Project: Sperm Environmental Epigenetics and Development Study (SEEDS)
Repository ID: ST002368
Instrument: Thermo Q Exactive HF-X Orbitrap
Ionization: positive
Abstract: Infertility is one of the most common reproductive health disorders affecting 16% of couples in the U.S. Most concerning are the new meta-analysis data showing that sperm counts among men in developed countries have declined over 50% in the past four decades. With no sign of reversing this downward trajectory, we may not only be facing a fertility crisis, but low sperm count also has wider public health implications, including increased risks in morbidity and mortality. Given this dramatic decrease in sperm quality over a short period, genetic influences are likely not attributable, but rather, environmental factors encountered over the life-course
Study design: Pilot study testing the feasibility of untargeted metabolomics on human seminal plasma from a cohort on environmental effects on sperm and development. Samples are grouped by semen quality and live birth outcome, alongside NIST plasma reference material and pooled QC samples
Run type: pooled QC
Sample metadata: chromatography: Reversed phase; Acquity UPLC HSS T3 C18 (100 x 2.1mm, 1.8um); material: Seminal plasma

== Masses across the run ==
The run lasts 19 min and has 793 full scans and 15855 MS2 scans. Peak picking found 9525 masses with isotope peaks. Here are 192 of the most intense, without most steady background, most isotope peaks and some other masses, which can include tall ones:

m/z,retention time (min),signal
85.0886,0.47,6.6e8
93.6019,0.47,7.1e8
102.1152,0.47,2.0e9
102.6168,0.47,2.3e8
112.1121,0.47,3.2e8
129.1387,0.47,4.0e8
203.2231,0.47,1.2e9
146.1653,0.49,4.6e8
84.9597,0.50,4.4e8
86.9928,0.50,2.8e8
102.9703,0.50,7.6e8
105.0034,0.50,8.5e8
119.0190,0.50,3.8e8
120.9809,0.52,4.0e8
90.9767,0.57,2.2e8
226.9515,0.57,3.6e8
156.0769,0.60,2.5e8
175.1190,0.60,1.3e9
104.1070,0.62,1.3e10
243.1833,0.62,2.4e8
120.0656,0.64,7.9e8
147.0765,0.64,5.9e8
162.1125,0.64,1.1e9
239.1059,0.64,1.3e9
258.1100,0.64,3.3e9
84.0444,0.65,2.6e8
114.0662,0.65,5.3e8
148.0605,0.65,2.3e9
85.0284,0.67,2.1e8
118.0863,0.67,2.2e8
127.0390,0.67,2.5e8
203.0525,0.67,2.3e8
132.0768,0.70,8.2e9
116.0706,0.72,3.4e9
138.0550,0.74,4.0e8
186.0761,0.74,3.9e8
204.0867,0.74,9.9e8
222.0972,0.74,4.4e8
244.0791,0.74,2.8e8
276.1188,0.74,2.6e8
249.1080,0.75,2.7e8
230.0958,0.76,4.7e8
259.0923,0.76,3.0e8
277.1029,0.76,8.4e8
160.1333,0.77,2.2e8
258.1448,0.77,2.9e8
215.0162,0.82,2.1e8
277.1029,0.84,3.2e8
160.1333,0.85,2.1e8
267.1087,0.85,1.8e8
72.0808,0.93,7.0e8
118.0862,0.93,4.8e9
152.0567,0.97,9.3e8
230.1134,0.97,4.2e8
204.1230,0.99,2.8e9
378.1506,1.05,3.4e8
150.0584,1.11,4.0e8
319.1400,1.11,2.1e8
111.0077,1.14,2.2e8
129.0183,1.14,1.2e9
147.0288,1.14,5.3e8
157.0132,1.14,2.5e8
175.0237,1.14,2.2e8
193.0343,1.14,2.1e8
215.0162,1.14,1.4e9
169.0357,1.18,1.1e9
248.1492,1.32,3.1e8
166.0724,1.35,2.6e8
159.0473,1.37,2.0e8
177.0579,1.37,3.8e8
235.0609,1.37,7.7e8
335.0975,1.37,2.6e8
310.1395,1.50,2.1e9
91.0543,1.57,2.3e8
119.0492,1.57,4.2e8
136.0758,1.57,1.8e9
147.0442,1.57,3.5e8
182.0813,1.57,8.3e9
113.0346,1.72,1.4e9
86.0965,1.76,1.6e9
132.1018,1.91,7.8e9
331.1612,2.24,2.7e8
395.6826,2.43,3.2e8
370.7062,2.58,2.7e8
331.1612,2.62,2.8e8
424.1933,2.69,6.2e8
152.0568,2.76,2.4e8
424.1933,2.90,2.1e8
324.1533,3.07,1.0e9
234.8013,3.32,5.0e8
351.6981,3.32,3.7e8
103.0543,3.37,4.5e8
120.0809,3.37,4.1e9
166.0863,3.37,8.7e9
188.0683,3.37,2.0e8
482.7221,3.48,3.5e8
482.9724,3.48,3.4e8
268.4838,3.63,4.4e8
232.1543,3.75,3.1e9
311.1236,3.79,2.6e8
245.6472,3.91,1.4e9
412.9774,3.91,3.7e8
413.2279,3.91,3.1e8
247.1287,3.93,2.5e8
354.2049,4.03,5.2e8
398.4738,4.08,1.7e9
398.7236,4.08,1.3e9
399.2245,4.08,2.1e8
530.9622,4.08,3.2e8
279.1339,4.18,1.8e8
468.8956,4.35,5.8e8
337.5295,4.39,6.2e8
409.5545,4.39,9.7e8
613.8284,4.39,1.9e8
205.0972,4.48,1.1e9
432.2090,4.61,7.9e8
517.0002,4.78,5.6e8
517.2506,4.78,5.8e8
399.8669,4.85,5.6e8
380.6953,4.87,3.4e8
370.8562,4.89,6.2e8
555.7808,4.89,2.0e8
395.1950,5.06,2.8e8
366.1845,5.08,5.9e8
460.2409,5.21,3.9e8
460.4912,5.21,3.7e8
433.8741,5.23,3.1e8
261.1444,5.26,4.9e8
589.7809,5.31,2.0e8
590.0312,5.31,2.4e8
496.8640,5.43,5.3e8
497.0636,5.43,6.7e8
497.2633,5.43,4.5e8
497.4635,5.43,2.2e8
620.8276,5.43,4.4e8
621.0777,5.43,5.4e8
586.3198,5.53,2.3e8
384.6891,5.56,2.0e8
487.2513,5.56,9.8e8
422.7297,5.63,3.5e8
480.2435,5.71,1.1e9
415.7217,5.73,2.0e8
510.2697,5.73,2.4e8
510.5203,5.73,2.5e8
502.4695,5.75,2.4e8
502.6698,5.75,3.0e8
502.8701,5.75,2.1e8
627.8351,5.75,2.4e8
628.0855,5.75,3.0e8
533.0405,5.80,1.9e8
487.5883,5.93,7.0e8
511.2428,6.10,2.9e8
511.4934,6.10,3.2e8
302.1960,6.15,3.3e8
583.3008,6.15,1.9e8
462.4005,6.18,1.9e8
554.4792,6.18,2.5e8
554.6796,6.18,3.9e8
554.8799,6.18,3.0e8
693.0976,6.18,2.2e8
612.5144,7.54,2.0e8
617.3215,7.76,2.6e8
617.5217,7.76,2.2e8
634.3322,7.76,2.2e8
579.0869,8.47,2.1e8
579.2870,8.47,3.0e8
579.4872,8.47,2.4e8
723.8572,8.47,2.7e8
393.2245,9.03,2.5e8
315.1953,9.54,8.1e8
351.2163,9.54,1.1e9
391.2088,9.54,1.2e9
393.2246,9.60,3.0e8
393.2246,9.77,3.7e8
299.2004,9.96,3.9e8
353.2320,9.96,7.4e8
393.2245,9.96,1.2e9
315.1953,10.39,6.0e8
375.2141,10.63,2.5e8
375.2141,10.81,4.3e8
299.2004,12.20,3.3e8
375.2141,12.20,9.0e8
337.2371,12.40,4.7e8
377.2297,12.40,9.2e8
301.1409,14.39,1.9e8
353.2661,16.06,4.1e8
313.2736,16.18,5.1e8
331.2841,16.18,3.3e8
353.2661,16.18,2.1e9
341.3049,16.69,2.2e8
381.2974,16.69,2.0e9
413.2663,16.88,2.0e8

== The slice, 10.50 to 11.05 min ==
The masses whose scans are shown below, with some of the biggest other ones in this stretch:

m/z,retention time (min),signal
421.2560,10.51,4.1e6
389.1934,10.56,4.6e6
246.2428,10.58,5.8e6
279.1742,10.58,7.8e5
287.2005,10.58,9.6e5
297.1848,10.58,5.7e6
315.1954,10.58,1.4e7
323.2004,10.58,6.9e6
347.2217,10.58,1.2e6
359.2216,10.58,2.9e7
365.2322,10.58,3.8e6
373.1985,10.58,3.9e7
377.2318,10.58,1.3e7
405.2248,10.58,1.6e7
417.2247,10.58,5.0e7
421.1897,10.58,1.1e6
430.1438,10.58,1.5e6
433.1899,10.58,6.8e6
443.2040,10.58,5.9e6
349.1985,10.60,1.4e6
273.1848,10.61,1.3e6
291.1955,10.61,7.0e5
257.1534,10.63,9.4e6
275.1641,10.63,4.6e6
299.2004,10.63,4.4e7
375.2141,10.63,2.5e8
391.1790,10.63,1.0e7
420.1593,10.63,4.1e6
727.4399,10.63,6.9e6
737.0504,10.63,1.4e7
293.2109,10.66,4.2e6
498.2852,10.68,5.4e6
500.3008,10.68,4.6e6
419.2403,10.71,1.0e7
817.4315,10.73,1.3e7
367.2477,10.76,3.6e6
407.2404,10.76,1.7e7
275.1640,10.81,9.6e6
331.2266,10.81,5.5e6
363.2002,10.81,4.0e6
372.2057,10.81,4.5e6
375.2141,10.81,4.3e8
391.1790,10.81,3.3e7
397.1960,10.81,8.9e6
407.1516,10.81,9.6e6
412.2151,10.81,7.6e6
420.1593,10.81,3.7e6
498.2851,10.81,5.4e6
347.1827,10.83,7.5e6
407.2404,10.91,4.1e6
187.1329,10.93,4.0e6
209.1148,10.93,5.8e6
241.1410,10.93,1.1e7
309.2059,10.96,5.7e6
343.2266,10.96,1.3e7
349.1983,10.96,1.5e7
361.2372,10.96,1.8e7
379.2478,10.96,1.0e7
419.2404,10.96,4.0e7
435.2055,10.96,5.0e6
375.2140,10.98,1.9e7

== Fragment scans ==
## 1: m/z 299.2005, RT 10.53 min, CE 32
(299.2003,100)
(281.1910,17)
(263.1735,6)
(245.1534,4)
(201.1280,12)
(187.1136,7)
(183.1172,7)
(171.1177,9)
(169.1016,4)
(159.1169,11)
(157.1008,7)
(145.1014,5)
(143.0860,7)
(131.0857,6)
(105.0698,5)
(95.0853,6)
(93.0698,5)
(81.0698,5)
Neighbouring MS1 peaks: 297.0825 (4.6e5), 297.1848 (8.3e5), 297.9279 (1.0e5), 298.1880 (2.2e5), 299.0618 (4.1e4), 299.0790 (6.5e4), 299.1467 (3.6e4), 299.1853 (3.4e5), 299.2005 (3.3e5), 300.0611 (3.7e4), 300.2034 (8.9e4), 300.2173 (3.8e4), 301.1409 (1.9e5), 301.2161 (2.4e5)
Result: Composition C20H27O2+; not identified further. (p = 1.00).
Peak assignments: 299.2003: C20H27O2+ (precursor) | 281.1910: C20H25O+ (loss of H2O) | 245.1534: C16H21O2+ (loss of C4H6) | 201.1280: C14H17O+ (loss of C6H10O) | 183.1172: C14H15+ | 171.1177: C13H15+ | 169.1016: C13H13+ | 159.1169: C12H15+ | 157.1008: C12H13+ | 145.1014: C11H13+ | 143.0860: C11H11+ | 131.0857: C10H11+ | 105.0698: C8H9+ | 95.0853: C7H11+ | 93.0698: C7H9+ | 81.0698: C6H9+
Possible structures for C20H30O4 [M+H-2H2O]+ (probability): Prostaglandin J2, CCCCCC(O)C=CC1C(=O)C=CC1CC=CCCCC(=O)O (12%) | none of these (88%)

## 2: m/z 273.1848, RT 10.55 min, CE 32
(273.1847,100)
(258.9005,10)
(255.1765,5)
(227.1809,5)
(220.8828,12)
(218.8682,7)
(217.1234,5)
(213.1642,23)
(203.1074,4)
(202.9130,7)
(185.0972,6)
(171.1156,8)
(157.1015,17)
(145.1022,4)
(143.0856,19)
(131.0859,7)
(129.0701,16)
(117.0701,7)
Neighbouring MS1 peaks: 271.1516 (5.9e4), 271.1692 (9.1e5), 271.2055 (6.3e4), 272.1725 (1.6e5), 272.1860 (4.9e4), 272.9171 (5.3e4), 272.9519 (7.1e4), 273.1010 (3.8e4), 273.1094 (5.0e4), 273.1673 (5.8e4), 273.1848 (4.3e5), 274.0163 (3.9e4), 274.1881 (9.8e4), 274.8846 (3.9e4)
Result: Composition C18H25O2+; not identified further. (p = 0.99).
Peak assignments: 273.1847: C18H25O2+ (precursor) | 217.1234: C14H17O2+ (loss of C4H8) | 213.1642: C16H21+ (loss of C2H4O2) | 203.1074: C13H15O2+ (loss of C5H10) | 185.0972: C13H13O+ (loss of C5H12O) | 157.1015: C12H13+ | 145.1022: C11H13+ | 143.0856: C11H11+ | 131.0859: C10H11+ | 129.0701: C10H9+ | 117.0701: C9H9+

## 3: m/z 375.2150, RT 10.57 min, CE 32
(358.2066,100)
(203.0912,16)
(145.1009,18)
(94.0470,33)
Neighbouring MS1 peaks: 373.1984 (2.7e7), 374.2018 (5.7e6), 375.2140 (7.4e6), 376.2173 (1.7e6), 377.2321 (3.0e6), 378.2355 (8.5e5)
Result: Composition C20H32NaO5+; not identified further. This scan alone may not settle the call. Some main peaks are unassigned, so the spectrum may be mixed.

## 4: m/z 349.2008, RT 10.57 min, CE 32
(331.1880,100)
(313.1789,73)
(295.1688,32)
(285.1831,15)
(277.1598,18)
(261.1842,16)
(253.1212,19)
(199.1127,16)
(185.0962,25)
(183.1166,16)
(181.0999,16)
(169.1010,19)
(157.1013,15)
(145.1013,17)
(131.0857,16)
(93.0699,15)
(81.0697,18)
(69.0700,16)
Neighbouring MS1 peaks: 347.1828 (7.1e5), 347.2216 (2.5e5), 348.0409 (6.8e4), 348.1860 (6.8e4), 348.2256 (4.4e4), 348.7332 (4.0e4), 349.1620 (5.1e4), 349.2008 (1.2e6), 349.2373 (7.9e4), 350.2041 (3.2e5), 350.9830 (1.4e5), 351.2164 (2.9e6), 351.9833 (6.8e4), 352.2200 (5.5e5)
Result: Precursor loses 2 H2O to 313.1789, 3 H2O to 295.1688. Low-mass fragments fit 169.1010 C13H13+, 157.1013 C12H13+, 145.1013 C11H13+, 131.0857 C10H11+, 93.0699 C7H9+, 81.0697 C6H9+, 69.0700 C5H9+.

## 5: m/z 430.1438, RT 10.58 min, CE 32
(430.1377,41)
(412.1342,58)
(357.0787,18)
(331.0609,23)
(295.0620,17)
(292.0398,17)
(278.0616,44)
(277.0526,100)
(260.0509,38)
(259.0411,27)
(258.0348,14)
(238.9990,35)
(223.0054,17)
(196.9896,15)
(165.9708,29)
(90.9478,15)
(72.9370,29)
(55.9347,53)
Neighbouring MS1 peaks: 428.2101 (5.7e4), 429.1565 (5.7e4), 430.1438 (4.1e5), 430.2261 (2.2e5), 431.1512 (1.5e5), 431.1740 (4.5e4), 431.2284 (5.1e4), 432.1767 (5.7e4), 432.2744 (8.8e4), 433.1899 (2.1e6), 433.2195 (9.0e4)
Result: Likely iron adduct ion: FeC14H34N2O7S+. (p = 0.76)

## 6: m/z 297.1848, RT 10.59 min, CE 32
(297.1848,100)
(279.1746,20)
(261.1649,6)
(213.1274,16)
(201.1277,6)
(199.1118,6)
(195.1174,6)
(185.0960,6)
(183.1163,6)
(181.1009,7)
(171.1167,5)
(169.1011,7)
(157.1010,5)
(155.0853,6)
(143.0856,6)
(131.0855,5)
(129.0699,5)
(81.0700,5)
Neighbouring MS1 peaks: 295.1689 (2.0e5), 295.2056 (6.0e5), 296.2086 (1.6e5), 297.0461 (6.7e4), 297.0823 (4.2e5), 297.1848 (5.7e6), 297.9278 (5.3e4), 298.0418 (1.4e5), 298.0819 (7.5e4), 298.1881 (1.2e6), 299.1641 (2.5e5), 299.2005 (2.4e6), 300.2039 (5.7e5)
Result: Composition C20H25O2+; not identified further. (p = 1.00).
Peak assignments: 297.1848: C20H25O2+ (precursor) | 279.1746: C20H23O+ (loss of H2O) | 261.1649: C20H21+ (loss of 2 H2O) | 213.1274: C15H17O+ (loss of C5H8O) | 201.1277: C14H17O+ (loss of C6H8O) | 199.1118: C14H15O+ (loss of C6H10O) | 195.1174: C15H15+ | 185.0960: C13H13O+ | 183.1163: C14H15+ | 181.1009: C14H13+ | 171.1167: C13H15+ | 169.1011: C13H13+ | 157.1010: C12H13+ | 155.0853: C12H11+ | 143.0856: C11H11+ | 131.0855: C10H11+ | 129.0699: C10H9+ | 81.0700: C6H9+

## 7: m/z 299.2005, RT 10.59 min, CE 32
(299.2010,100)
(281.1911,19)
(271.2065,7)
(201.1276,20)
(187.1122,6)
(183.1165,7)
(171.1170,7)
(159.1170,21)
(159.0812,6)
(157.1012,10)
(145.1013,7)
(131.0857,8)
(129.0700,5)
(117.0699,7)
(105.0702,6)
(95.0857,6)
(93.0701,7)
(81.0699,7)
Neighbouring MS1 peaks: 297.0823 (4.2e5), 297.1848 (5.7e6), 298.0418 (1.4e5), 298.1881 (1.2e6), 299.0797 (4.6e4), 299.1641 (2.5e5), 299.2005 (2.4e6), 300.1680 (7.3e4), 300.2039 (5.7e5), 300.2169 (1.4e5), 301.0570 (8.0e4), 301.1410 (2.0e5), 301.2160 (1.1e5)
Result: Composition C20H27O2+; not identified further. (p = 1.00).
Peak assignments: 299.2010: C20H27O2+ (precursor) | 281.1911: C20H25O+ (loss of H2O) | 271.2065: C19H27O+ (loss of CO) | 201.1276: C14H17O+ (loss of C6H10O) | 187.1122: C13H15O+ | 183.1165: C14H15+ | 171.1170: C13H15+ | 159.1170: C12H15+ | 159.0812: C11H11O+ | 157.1012: C12H13+ | 145.1013: C11H13+ | 131.0857: C10H11+ | 129.0700: C10H9+ | 117.0699: C9H9+ | 105.0702: C8H9+ | 95.0857: C7H11+ | 93.0701: C7H9+ | 81.0699: C6H9+

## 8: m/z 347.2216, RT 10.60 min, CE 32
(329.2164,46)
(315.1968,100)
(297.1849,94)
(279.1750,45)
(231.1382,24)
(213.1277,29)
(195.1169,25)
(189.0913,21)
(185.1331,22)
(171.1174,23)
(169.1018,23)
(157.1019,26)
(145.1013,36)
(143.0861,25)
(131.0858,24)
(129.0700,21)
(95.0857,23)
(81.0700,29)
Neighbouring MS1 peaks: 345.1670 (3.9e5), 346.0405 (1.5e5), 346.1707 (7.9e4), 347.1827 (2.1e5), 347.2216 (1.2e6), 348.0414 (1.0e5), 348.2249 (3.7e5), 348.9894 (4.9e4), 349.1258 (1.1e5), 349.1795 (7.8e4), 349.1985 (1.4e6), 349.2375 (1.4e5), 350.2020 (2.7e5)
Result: Composition C21H31O4+; not identified further. (p = 1.00).
Peak assignments: 315.1968: C20H27O3+ (loss of CH4O) | 297.1849: C20H25O2+ | 279.1750: C20H23O+ | 231.1382: C15H19O2+ | 213.1277: C15H17O+ | 189.0913: C12H13O2+ | 185.1331: C14H17+ | 171.1174: C13H15+ | 169.1018: C13H13+ | 157.1019: C12H13+ | 145.1013: C11H13+ | 143.0861: C11H11+ | 131.0858: C10H11+ | 129.0700: C10H9+ | 95.0857: C7H11+ | 81.0700: C6H9+

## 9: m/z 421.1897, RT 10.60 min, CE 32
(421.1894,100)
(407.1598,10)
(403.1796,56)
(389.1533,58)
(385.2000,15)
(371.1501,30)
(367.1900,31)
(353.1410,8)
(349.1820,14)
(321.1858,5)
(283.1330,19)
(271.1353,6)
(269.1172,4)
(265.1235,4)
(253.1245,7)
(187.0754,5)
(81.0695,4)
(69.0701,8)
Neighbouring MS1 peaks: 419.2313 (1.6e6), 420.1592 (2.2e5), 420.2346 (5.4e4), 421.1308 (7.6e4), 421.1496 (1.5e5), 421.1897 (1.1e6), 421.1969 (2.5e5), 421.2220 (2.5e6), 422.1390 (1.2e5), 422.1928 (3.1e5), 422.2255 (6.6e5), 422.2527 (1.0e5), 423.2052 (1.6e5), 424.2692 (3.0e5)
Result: Precursor loses H2O to 403.1796. Low-mass fragments fit 81.0695 C6H9+, 69.0701 C5H9+. The spectrum may be mixed.

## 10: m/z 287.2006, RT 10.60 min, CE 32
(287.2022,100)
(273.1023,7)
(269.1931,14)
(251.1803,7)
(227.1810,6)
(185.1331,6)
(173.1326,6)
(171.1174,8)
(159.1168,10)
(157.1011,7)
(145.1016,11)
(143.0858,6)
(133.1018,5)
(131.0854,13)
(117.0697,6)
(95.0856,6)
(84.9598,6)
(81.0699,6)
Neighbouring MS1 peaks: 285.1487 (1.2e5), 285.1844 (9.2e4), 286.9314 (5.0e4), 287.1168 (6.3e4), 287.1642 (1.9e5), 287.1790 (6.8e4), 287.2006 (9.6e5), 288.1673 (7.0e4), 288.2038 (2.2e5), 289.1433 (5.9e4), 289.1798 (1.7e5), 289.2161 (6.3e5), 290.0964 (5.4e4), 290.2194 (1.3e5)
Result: Composition C19H27O2+; not identified further. (p = 0.99).
Peak assignments: 287.2022: C19H27O2+ (precursor) | 251.1803: C19H23+ (loss of 2 H2O) | 185.1331: C14H17+ | 173.1326: C13H17+ | 171.1174: C13H15+ | 159.1168: C12H15+ | 157.1011: C12H13+ | 145.1016: C11H13+ | 143.0858: C11H11+ | 133.1018: C10H13+ | 131.0854: C10H11+ | 117.0697: C9H9+ | 95.0856: C7H11+ | 81.0699: C6H9+

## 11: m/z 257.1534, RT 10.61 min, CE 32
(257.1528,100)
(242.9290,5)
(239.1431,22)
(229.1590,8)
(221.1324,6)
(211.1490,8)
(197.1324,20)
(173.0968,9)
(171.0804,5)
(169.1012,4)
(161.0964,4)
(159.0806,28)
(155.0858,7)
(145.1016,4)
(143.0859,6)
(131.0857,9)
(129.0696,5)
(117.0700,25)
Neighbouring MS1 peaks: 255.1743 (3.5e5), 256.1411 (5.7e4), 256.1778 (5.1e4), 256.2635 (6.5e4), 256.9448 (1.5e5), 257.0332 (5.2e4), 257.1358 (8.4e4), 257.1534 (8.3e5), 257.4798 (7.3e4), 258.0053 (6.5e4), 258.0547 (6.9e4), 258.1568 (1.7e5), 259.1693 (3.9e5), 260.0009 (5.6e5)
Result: Composition C17H21O2+; not identified further. (p = 1.00).
Peak assignments: 257.1528: C17H21O2+ (precursor) | 239.1431: C17H19O+ (loss of H2O) | 229.1590: C16H21O+ (loss of CO) | 221.1324: C17H17+ (loss of 2 H2O) | 211.1490: C16H19+ (loss of CH2O2) | 197.1324: C15H17+ (loss of C2H4O2) | 173.0968: C12H13O+ (loss of C5H8O) | 171.0804: C12H11O+ (loss of C5H10O) | 169.1012: C13H13+ (loss of C4H8O2) | 161.0964: C11H13O+ (loss of C6H8O) | 159.0806: C11H11O+ (loss of C6H10O) | 155.0858: C12H11+ | 145.1016: C11H13+ | 143.0859: C11H11+ | 131.0857: C10H11+ | 129.0696: C10H9+ | 117.0700: C9H9+

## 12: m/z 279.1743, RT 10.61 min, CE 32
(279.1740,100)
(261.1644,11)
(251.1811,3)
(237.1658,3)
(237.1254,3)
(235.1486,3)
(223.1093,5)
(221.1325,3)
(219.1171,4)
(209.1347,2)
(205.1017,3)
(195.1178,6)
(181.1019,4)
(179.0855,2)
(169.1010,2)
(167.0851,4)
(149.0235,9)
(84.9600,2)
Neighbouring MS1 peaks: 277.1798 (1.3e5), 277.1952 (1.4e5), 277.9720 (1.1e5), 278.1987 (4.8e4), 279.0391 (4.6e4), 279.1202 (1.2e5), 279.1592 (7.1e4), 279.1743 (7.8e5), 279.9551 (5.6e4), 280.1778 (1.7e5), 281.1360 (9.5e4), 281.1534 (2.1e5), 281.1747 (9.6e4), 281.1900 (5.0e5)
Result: Appears at about the same time as scan 8, which has this ion among its fragments, so it may be a piece broken off in the ion source. From this scan alone: Tentatively the lipid FA 20:8 (C20H24O2, [M+H-H2O]+). (p = 0.53).
Peak assignments: 279.1740: C20H23O+ (precursor) | 261.1644: C20H21+ (loss of H2O) | 235.1486: C18H19+ (loss of C2H4O) | 221.1325: C17H17+ (loss of C3H6O) | 219.1171: C17H15+ (loss of C3H8O) | 205.1017: C16H13+ (loss of C4H10O) | 195.1178: C15H15+ (loss of C5H8O) | 181.1019: C14H13+ (loss of C6H10O) | 179.0855: C14H11+ | 169.1010: C13H13+ | 167.0851: C13H11+

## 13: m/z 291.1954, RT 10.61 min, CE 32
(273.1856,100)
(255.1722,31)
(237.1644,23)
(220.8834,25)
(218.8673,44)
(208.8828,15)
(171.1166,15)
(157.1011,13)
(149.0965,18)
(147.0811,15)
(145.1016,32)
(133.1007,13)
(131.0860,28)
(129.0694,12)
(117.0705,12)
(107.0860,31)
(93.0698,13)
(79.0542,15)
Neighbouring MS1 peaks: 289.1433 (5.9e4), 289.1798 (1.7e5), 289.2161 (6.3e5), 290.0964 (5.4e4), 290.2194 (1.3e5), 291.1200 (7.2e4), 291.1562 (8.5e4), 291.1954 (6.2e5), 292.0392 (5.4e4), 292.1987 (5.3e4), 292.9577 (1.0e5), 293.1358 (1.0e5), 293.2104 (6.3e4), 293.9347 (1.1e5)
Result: Precursor loses H2O to 273.1856, 3 H2O to 237.1644. Low-mass fragments fit 171.1166 C13H15+, 157.1011 C12H13+, 149.0965 C10H13O+, 145.1016 C11H13+, 131.0860 C10H11+, 117.0705 C9H9+, 107.0860 C8H11+, 93.0698 C7H9+, 79.0542 C6H7+.

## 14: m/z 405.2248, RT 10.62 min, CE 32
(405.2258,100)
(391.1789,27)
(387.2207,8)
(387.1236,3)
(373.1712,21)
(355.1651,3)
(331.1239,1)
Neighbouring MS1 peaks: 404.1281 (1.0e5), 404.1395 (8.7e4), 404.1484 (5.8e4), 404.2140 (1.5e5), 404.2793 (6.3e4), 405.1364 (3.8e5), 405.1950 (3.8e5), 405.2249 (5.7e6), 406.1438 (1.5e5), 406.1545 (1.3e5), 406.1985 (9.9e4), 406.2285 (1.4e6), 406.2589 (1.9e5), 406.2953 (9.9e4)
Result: Tentative composition C21H34NaO6+. This scan alone may not settle the call.

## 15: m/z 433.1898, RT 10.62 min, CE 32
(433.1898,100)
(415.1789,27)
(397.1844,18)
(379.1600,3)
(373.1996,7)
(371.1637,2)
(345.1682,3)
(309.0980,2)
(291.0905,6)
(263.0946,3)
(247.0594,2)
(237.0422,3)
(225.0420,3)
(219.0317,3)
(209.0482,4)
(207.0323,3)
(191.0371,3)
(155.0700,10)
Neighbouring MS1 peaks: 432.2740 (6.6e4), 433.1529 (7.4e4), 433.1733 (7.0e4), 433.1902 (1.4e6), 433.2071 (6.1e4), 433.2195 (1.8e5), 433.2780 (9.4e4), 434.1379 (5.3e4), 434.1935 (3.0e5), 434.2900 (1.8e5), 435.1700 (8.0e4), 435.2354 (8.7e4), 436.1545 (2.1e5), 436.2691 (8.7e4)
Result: Precursor loses H2O to 415.1789. Low-mass fragments fit 155.0700 C8H11O3+.

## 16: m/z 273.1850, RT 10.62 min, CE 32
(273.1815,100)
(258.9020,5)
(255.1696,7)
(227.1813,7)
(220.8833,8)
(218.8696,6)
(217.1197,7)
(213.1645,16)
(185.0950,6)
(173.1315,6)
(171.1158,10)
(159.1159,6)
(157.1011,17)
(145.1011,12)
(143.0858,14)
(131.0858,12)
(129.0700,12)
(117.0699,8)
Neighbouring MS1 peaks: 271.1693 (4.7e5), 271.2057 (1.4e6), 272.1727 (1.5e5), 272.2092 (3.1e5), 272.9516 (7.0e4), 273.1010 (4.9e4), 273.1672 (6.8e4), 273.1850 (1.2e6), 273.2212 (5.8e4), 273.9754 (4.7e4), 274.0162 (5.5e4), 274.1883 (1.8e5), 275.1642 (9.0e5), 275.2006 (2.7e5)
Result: Precursor loses C2H4O2 to 213.1645. Candidate ion formulas, none certain: C18H25O2+ 0.72. If C18H25O2+: fragments: 213.1645 C16H21+, 157.1011 C12H13+, 145.1011 C11H13+, 143.0858 C11H11+, 131.0858 C10H11+, 129.0700 C10H9+, 117.0699 C9H9+.

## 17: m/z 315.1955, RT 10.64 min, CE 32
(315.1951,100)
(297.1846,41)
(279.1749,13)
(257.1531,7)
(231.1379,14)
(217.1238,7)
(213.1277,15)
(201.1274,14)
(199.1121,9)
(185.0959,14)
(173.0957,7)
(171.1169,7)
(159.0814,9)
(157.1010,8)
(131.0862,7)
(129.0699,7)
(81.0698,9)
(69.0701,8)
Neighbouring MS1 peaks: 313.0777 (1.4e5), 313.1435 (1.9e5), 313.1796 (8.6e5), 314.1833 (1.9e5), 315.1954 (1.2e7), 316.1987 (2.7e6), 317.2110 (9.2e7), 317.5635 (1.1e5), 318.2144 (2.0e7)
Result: Composition C20H27O3+; not identified further. (p = 1.00).
Peak assignments: 315.1951: C20H27O3+ (precursor) | 297.1846: C20H25O2+ (loss of H2O) | 279.1749: C20H23O+ (loss of 2 H2O) | 257.1531: C17H21O2+ (loss of C3H6O) | 231.1379: C15H19O2+ (loss of C5H8O) | 213.1277: C15H17O+ | 201.1274: C14H17O+ | 199.1121: C14H15O+ | 185.0959: C13H13O+ | 173.0957: C12H13O+ | 171.1169: C13H15+ | 159.0814: C11H11O+ | 157.1010: C12H13+ | 131.0862: C10H11+ | 129.0699: C10H9+ | 81.0698: C6H9+ | 69.0701: C5H9+

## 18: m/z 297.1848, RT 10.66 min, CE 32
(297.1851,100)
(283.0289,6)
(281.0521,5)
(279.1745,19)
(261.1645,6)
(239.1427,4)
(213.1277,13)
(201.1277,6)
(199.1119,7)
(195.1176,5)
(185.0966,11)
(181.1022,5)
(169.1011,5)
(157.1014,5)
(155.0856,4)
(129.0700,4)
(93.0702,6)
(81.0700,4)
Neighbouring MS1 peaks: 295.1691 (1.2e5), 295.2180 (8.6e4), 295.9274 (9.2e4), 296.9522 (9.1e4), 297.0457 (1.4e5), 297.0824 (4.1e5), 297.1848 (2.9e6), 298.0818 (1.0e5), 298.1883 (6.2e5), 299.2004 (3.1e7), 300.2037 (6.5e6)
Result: Composition C20H25O2+; not identified further. (p = 1.00).
Peak assignments: 297.1851: C20H25O2+ (precursor) | 279.1745: C20H23O+ (loss of H2O) | 261.1645: C20H21+ (loss of 2 H2O) | 239.1427: C17H19O+ (loss of C3H6O) | 213.1277: C15H17O+ (loss of C5H8O) | 201.1277: C14H17O+ (loss of C6H8O) | 199.1119: C14H15O+ (loss of C6H10O) | 195.1176: C15H15+ | 185.0966: C13H13O+ | 181.1022: C14H13+ | 169.1011: C13H13+ | 157.1014: C12H13+ | 155.0856: C12H11+ | 129.0700: C10H9+ | 93.0702: C7H9+ | 81.0700: C6H9+

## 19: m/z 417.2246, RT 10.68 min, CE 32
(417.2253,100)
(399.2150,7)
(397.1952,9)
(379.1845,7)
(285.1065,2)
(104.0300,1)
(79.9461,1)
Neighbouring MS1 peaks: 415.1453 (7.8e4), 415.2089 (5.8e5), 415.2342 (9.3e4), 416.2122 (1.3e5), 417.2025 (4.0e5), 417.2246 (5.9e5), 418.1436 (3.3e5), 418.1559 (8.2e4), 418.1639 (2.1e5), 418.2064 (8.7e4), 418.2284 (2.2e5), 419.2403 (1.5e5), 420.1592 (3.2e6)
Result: Tentative composition C22H34NaO6+. This scan alone may not settle the call.

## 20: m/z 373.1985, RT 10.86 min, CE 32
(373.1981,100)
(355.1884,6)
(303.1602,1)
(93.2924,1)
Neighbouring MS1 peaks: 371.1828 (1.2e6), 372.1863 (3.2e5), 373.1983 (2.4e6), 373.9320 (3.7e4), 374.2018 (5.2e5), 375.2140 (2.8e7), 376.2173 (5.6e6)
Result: Ion C20H30NaO5+, likely [M+Na]+ of C20H30O5; structure open. (p = 0.96).
Peak assignments: 373.1981: C20H30NaO5+ (precursor) | 355.1884: C20H28NaO4+ (loss of H2O) | 303.1602: C18H23O4+
Possible structures for C20H30O5 [M+Na]+ (probability): C=CC1(C)CC(=O)C2(O)C(C)(O1)C(O)C=C1C(C)(C)CCC(O)C12C (15%) | CC(C)=CCC1C(=O)C(C(=O)C(C)C)C(=O)C1(O)C(=O)CCC(C)C (12%) | none of these (73%)

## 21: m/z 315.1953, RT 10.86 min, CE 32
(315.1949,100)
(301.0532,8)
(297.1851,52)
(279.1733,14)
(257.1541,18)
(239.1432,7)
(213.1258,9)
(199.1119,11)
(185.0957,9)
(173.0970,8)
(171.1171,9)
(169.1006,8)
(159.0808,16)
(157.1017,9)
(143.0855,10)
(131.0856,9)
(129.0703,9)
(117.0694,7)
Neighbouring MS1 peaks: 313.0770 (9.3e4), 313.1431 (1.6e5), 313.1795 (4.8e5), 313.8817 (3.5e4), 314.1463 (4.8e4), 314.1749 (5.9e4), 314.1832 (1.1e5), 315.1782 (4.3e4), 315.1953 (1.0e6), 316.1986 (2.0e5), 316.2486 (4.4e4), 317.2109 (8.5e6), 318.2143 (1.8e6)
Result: Composition C20H27O3+; not identified further. (p = 1.00).
Peak assignments: 315.1949: C20H27O3+ (precursor) | 297.1851: C20H25O2+ (loss of H2O) | 257.1541: C17H21O2+ (loss of C3H6O) | 239.1432: C17H19O+ (loss of C3H8O2) | 199.1119: C14H15O+ | 185.0957: C13H13O+ | 173.0970: C12H13O+ | 171.1171: C13H15+ | 169.1006: C13H13+ | 159.0808: C11H11O+ | 157.1017: C12H13+ | 143.0855: C11H11+ | 131.0856: C10H11+ | 129.0703: C10H9+ | 117.0694: C9H9+

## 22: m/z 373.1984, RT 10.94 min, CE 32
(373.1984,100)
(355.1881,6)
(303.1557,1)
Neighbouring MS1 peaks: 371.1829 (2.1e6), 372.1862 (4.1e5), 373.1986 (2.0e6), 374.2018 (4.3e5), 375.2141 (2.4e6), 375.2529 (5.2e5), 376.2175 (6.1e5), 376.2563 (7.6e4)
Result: Ion C20H30NaO5+, likely [M+Na]+ of C20H30O5; structure open. (p = 0.96).
Peak assignments: 373.1984: C20H30NaO5+ (precursor) | 355.1881: C20H28NaO4+ (loss of H2O)
Possible structures for C20H30O5 [M+Na]+ (probability): C=CC1(C)CC(=O)C2(O)C(C)(O1)C(O)C=C1C(C)(C)CCC(O)C12C (15%) | CC(C)=CCC1C(=O)C(C(=O)C(C)C)C(=O)C1(O)C(=O)CCC(C)C (12%) | none of these (73%)

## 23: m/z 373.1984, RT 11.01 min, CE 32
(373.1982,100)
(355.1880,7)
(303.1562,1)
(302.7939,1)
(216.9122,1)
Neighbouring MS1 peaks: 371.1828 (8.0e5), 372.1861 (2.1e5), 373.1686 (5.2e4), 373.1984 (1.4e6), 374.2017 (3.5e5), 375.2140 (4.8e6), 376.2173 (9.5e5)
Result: Ion C20H30NaO5+, likely [M+Na]+ of C20H30O5; structure open. This scan alone may not settle the call. (p = 0.89).
Peak assignments: 373.1982: C20H30NaO5+ (precursor) | 355.1880: C20H28NaO4+ (loss of H2O) | 303.1562: C16H24NaO4+ (loss of C4H6O)
Possible structures for C20H30O5 [M+Na]+ (probability): C=CC1(C)CC(=O)C2(O)C(C)(O1)C(O)C=C1C(C)(C)CCC(O)C12C (15%) | CC(C)=CCC1C(=O)C(C(=O)C(C)C)C(=O)C1(O)C(=O)CCC(C)C (10%) | none of these (75%)

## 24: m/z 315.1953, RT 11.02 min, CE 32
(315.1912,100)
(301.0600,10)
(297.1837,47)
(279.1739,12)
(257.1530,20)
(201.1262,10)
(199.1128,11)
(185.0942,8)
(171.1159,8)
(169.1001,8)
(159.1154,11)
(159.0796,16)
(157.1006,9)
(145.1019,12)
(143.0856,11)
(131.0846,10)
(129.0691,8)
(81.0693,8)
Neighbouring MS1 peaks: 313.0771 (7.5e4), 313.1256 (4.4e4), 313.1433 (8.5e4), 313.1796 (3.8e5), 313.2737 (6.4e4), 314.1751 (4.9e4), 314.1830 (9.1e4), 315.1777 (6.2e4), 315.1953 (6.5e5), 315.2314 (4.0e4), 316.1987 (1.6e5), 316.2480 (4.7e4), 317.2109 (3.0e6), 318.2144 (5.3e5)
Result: Precursor loses 2 H2O to 279.1739. Low-mass fragments fit 145.1019 C11H13+, 143.0856 C11H11+.

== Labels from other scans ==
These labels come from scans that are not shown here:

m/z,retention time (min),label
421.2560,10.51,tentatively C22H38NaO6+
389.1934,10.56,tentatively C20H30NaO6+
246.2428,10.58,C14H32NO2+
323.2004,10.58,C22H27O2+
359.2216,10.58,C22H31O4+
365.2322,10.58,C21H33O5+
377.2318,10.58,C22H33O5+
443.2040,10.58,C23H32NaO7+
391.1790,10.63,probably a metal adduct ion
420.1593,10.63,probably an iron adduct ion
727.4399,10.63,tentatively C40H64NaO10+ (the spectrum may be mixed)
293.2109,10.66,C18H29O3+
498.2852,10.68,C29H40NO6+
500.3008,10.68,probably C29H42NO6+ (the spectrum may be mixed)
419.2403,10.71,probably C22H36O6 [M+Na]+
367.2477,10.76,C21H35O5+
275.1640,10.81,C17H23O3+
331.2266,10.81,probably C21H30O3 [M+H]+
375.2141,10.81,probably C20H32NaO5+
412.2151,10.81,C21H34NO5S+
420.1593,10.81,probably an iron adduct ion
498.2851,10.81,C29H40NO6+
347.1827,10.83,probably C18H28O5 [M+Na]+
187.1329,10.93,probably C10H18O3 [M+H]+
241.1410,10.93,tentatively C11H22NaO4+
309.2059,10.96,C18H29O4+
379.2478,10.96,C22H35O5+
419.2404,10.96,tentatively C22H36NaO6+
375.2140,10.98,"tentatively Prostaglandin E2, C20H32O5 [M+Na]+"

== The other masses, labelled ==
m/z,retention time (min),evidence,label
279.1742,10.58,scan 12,"tentatively FA 20:8, C20H24O2 [M+H-H2O]+"
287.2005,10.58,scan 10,C19H27O2+
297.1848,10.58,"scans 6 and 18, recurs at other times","C20H25O2+ (perhaps background, or a peak's tail)"
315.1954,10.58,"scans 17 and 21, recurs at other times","C20H27O3+ (perhaps background, or a peak's tail)"
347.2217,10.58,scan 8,C21H31O4+
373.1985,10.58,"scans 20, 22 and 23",probably C20H30O5 [M+Na]+
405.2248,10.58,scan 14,tentatively C21H34NaO6+
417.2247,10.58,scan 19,tentatively C22H34NaO6+
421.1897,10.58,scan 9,not assigned
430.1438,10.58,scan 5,probably an iron adduct ion
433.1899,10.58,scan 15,not assigned
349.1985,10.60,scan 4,not assigned
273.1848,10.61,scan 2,C18H25O2+
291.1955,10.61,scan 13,not assigned
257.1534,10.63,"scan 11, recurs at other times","C17H21O2+ (perhaps background, or a peak's tail)"
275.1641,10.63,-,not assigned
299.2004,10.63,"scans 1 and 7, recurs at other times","C20H27O2+ (perhaps background, or a peak's tail)"
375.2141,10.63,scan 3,probably C20H32NaO5+ (the spectrum may be mixed)
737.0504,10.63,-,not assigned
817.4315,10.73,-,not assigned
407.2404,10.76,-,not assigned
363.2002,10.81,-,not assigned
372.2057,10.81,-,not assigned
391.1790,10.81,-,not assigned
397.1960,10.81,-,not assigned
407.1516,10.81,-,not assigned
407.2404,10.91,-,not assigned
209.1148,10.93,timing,probably [M+Na]+ of the molecule that gives 187.1329 (C10H18O3)
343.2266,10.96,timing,probably [M+H-2H2O]+ of the molecule that gives 379.2478 (C22H34O5)
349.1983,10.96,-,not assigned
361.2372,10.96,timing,probably [M+H-H2O]+ of the molecule that gives 379.2478 (C22H34O5)
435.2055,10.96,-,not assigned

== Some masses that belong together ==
- At 10.93 min, 2 masses probably come from one molecule, C10H18O3: 187.1329 [M+H]+ and 209.1148 [M+Na]+.
- At 10.96 min, 3 masses probably come from one molecule, C22H34O5: 379.2478 [M+H]+, 361.2372 [M+H-H2O]+ and 343.2266 [M+H-2H2O]+.